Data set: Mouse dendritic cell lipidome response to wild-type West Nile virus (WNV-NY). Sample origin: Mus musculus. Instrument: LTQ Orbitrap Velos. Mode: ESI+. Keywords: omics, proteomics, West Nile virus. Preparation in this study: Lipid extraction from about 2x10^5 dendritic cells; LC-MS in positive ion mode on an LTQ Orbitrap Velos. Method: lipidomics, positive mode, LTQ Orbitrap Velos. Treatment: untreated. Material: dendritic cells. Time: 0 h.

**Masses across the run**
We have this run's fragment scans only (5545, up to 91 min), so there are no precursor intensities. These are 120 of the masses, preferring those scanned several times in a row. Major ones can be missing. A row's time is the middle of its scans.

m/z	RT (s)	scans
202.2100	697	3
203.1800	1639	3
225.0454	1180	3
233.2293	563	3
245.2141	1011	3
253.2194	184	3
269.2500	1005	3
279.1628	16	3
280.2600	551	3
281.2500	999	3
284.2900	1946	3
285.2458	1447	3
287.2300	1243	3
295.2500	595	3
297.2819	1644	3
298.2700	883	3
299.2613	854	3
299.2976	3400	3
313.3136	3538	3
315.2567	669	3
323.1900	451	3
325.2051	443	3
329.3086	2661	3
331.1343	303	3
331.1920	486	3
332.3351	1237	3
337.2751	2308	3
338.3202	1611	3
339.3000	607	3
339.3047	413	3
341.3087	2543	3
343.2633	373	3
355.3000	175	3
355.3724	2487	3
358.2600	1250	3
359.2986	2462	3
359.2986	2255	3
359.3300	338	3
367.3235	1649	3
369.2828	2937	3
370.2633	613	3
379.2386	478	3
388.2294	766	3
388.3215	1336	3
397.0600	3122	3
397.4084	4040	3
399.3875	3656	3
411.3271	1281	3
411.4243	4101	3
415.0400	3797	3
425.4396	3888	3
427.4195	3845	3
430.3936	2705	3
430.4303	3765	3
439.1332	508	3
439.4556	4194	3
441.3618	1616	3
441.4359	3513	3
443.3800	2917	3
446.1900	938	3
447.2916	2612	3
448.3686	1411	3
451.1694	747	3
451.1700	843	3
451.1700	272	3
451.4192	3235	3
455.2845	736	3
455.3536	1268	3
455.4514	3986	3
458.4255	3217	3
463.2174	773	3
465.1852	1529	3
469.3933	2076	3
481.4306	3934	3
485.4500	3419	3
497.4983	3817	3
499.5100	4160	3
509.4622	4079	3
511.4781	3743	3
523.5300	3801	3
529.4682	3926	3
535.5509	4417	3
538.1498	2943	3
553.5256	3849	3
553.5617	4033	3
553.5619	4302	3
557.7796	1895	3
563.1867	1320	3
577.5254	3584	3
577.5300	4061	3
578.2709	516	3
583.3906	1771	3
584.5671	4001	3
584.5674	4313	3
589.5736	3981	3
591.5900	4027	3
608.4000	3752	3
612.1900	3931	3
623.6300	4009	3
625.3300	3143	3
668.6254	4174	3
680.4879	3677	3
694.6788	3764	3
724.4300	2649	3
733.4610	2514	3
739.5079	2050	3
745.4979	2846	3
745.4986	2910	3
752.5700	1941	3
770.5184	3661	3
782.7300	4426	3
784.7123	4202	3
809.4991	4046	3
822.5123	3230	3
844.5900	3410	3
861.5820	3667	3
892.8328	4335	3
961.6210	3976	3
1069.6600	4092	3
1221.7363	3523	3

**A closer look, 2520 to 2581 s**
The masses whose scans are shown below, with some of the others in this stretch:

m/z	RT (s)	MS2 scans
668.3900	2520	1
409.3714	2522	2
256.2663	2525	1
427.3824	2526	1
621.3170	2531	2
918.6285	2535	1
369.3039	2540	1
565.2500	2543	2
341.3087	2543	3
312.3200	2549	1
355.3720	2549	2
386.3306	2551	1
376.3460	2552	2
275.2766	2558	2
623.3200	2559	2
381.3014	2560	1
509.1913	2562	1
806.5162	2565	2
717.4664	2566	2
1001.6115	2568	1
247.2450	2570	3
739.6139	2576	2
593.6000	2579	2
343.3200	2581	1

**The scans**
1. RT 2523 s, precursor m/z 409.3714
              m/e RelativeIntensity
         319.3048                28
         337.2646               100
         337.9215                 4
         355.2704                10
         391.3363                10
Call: Composition C26H49O3+; not identified further. This scan alone may not settle the call. Much of the strong signal is not assigned to this ion.

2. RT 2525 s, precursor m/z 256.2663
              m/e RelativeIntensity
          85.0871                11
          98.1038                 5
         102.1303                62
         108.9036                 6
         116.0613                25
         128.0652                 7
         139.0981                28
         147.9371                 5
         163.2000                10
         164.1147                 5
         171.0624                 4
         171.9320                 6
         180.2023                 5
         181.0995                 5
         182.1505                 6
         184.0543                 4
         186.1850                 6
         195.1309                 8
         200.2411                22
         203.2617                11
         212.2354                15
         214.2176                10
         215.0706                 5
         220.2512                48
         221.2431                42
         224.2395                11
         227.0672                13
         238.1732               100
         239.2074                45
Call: Ion formula probably C16H34NO+. This scan alone may not settle the call.

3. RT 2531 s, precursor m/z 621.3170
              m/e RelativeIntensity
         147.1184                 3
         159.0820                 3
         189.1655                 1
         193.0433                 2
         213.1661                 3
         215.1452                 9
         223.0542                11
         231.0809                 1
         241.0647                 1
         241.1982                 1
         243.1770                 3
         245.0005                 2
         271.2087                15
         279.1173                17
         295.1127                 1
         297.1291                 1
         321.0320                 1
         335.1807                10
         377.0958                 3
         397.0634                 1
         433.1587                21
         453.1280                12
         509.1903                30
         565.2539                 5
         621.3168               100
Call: C33H51O7P2+; most likely C33H50O7P2 as [M+H]+. No structure assigned. Confidence 0.96.
Peak formulas, by exact mass:
  621.3168: precursor
  565.2539: C29H43O7P2+ (loss of C4H8)
  509.1903: C25H35O7P2+
  453.1280: C21H27O7P2+
  433.1587: C19H31O7P2+
  397.0634: C17H19O7P2+
  377.0958: C15H23O7P2+
  271.2087: C19H27O+
  243.1770: C17H23O+
  241.1982: C18H25+
  215.1452: C15H19O+
  213.1661: C16H21+
  159.0820: C11H11O+
  147.1184: C11H15+

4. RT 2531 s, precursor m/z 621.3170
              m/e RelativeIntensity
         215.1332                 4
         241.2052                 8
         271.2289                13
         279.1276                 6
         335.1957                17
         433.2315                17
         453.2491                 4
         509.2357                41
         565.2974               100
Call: Composition C33H51O7P2+; not identified further. This scan alone may not settle the call.

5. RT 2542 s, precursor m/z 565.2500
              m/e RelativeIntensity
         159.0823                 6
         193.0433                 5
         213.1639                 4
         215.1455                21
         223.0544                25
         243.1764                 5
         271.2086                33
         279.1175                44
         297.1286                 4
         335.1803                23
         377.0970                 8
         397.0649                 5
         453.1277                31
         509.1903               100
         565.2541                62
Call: Ion formula probably C29H43O7P2+. Confidence 0.58.
Peak formulas, by exact mass:
  565.2541: precursor
  509.1903: C25H35O7P2+ (loss of C4H8)
  453.1277: C21H27O7P2+
  397.0649: C17H19O7P2+
  377.0970: C15H23O7P2+
  271.2086: C19H27O+
  243.1764: C17H23O+
  215.1455: C15H19O+
  159.0823: C11H11O+

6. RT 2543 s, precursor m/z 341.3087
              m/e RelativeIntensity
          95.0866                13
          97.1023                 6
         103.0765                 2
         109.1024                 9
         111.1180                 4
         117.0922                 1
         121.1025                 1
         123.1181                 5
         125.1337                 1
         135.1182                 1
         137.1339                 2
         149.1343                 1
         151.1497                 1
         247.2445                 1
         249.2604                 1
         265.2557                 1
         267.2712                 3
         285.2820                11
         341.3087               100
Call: Likely the lipid MG 18:0 (C21H42O4, [M+H-H2O]+). Confidence 0.83.
Peak formulas, by exact mass:
  341.3087: precursor
  285.2820: C18H37O2+ (loss of C3H4O)
  267.2712: C18H35O+ (loss of C3H6O2)
  265.2557: C18H33O+ (loss of C3H8O2)
  249.2604: C18H33+ (loss of C3H8O3)
  247.2445: C18H31+
  151.1497: C11H19+
  149.1343: C11H17+
  137.1339: C10H17+
  135.1182: C10H15+
  125.1337: C9H17+
  123.1181: C9H15+
  121.1025: C9H13+
  117.0922: C6H13O2+
  111.1180: C8H15+
  109.1024: C8H13+
  103.0765: C5H11O2+
  97.1023: C7H13+
  95.0866: C7H11+

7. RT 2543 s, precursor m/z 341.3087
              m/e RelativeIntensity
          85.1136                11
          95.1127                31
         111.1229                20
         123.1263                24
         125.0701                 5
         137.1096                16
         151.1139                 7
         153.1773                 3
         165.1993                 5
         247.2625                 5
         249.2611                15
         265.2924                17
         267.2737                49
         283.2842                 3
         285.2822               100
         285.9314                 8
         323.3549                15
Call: Likely the lipid MG 18:0 (C21H42O4, [M+H-H2O]+). This scan alone may not settle the call. Confidence 0.79.
Peak formulas, by exact mass:
  285.2822: C18H37O2+ (loss of C3H4O)
  267.2737: C18H35O+ (loss of C3H6O2)
  265.2924: C19H37+ (loss of C2H4O3)
  249.2611: C18H33+ (loss of C3H8O3)
  151.1139: C10H15O+

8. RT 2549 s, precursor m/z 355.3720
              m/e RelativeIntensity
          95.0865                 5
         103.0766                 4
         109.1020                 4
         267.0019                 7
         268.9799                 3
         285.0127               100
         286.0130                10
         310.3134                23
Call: Likely siloxane background ion. Confidence 0.95.

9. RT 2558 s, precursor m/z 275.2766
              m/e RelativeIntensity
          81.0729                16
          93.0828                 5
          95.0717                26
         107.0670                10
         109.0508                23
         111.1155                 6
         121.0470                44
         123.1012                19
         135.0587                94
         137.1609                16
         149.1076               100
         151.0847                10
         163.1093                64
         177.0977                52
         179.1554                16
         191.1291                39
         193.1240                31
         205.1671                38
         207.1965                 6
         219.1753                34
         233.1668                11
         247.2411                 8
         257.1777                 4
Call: Composition C20H35+; not identified further. This scan alone may not settle the call. Much of the strong signal is not assigned to this ion.

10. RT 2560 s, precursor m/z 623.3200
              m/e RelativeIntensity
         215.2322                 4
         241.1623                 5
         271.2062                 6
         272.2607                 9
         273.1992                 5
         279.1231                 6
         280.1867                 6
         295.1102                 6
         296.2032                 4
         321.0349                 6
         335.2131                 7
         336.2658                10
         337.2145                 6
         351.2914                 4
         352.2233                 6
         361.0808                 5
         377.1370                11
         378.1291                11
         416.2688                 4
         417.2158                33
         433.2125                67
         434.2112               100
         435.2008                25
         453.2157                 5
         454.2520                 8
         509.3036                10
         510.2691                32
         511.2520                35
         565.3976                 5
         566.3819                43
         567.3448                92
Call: Ion formula probably C33H51O7P2+. What was isolated is the M+2 isotope of that ion.

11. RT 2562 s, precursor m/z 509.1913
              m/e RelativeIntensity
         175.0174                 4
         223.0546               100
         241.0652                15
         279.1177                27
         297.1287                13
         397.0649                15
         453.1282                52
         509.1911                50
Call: Likely metal adduct ion. Confidence 0.66.

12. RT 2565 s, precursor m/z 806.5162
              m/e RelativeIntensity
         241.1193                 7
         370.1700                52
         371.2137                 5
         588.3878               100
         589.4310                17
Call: C48H69N3NaO6+; most likely C48H69N3O6 as [M+Na]+. No structure assigned. This scan alone may not settle the call. Confidence 0.75.

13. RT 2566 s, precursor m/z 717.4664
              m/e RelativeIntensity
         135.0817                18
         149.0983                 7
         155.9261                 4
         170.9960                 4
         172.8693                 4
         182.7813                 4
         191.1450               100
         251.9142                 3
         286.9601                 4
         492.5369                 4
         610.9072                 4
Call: [M+NH4]+ of C42H57N3O6; probably Antioxidant TH-1790, Cc1cc(C(C)(C)C)c(O)c(C)c1Cn1c(=O)n(Cc2c(C)cc(C(C)(C)C)c(O)c2C)c(=O)n(Cc2c(C)cc(C(C)(C)C)c(O)c2C)c1=O or a near isomer. Confidence 0.75.
Candidates for C42H57N3O6 [M+NH4]+, with the chance of each:
  0.40 Antioxidant TH-1790, Cc1cc(C(C)(C)C)c(O)c(C)c1Cn1c(=O)n(Cc2c(C)cc(C(C)(C)C)c(O)c2C)c(=O)n(Cc2c(C)cc(C(C)(C)C)c(O)c2C)c1=O
  0.60 none of these
Peak formulas, by exact mass:
  191.1450: C13H19O+
  149.0983: C10H13O+
  135.0817: C9H11O+

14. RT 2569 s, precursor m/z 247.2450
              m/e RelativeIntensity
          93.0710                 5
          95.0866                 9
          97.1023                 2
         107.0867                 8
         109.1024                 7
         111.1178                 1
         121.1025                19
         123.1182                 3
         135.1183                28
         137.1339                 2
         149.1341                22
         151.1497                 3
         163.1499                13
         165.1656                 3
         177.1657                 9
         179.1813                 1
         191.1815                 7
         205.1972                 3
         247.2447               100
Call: Composition C18H31+; not identified further. Confidence 1.00.
Peak formulas, by exact mass:
  247.2447: precursor
  205.1972: C15H25+ (loss of C3H6)
  191.1815: C14H23+ (loss of C4H8)
  179.1813: C13H23+ (loss of C5H8)
  177.1657: C13H21+ (loss of C5H10)
  165.1656: C12H21+ (loss of C6H10)
  163.1499: C12H19+ (loss of C6H12)
  151.1497: C11H19+ (loss of C7H12)
  149.1341: C11H17+ (loss of C7H14)
  137.1339: C10H17+
  135.1183: C10H15+
  123.1182: C9H15+
  121.1025: C9H13+
  109.1024: C8H13+
  107.0867: C8H11+
  97.1023: C7H13+
  95.0866: C7H11+
  93.0710: C7H9+

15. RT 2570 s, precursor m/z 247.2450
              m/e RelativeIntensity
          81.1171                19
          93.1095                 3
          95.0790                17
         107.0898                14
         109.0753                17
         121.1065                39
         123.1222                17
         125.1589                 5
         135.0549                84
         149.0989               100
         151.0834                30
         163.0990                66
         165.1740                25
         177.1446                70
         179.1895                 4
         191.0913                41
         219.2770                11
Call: Composition C18H31+; not identified further. This scan alone may not settle the call. Much of the strong signal is not assigned to this ion.

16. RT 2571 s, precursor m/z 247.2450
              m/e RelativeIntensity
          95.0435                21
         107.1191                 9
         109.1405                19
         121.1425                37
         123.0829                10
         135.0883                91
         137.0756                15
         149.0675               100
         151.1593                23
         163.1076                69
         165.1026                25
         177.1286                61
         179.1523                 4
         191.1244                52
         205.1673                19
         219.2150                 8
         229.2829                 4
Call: Composition C18H31+; not identified further. This scan alone may not settle the call. Much of the strong signal is not assigned to this ion.

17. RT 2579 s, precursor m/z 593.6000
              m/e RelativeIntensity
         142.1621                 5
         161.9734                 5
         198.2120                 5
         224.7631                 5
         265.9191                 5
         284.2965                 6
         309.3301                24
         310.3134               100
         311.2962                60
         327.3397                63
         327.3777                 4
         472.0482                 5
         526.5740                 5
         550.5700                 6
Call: Composition C38H77N2O2+; not identified further. Confidence 0.99.
Candidates for C38H76N2O2 [M+H]+, with the chance of each:
  0.39 CCCCCCCCCCCCCCCCCC(=O)NCCNC(=O)CCCCCCCCCCCCCCCCC
  0.16 CC(C)CCCCCCCCCCCCCCC(=O)NCCNC(=O)CCCCCCCCCCCCCCC(C)C
  0.45 none of these
Peak formulas, by exact mass:
  327.3777: C21H47N2+
  327.3397: C20H43N2O+
  311.2962: C20H39O2+
  310.3134: C20H40NO+
  309.3301: C20H41N2+
  284.2965: C18H38NO+
  142.1621: C9H20N+

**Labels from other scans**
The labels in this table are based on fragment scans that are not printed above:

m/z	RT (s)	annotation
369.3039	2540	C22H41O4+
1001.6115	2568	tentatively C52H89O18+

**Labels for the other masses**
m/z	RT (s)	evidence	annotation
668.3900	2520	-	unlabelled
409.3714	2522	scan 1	probably C26H49O3+ (the spectrum may be mixed)
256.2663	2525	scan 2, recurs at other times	tentatively C16H34NO+ (perhaps background, or a peak's tail)
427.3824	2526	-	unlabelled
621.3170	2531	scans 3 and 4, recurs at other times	probably C33H50O7P2 [M+H]+ (perhaps background, or a peak's tail)
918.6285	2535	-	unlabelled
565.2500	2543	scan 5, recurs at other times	tentatively C29H43O7P2+ (perhaps background, or a peak's tail)
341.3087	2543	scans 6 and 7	likely MG 18:0, C21H42O4 [M+H-H2O]+
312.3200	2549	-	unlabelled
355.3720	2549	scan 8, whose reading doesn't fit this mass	unlabelled
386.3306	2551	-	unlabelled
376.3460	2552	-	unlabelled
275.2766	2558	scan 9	probably C20H35+ (the spectrum may be mixed)
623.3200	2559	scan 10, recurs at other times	perhaps an isotope peak of C33H51O7P2+ (perhaps background, or a peak's tail)
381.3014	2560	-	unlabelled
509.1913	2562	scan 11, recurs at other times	probably a metal adduct ion (perhaps background, or a peak's tail)
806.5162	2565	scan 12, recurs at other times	probably C48H69N3O6 [M+Na]+ (perhaps background, or a peak's tail)
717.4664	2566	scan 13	likely Antioxidant TH-1790 or an isomer, C42H57N3O6 [M+NH4]+, usually a lab contaminant
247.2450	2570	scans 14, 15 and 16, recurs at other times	C18H31+ (perhaps background, or a peak's tail)
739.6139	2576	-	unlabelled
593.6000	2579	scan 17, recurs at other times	C38H77N2O2+ (perhaps background, or a peak's tail)
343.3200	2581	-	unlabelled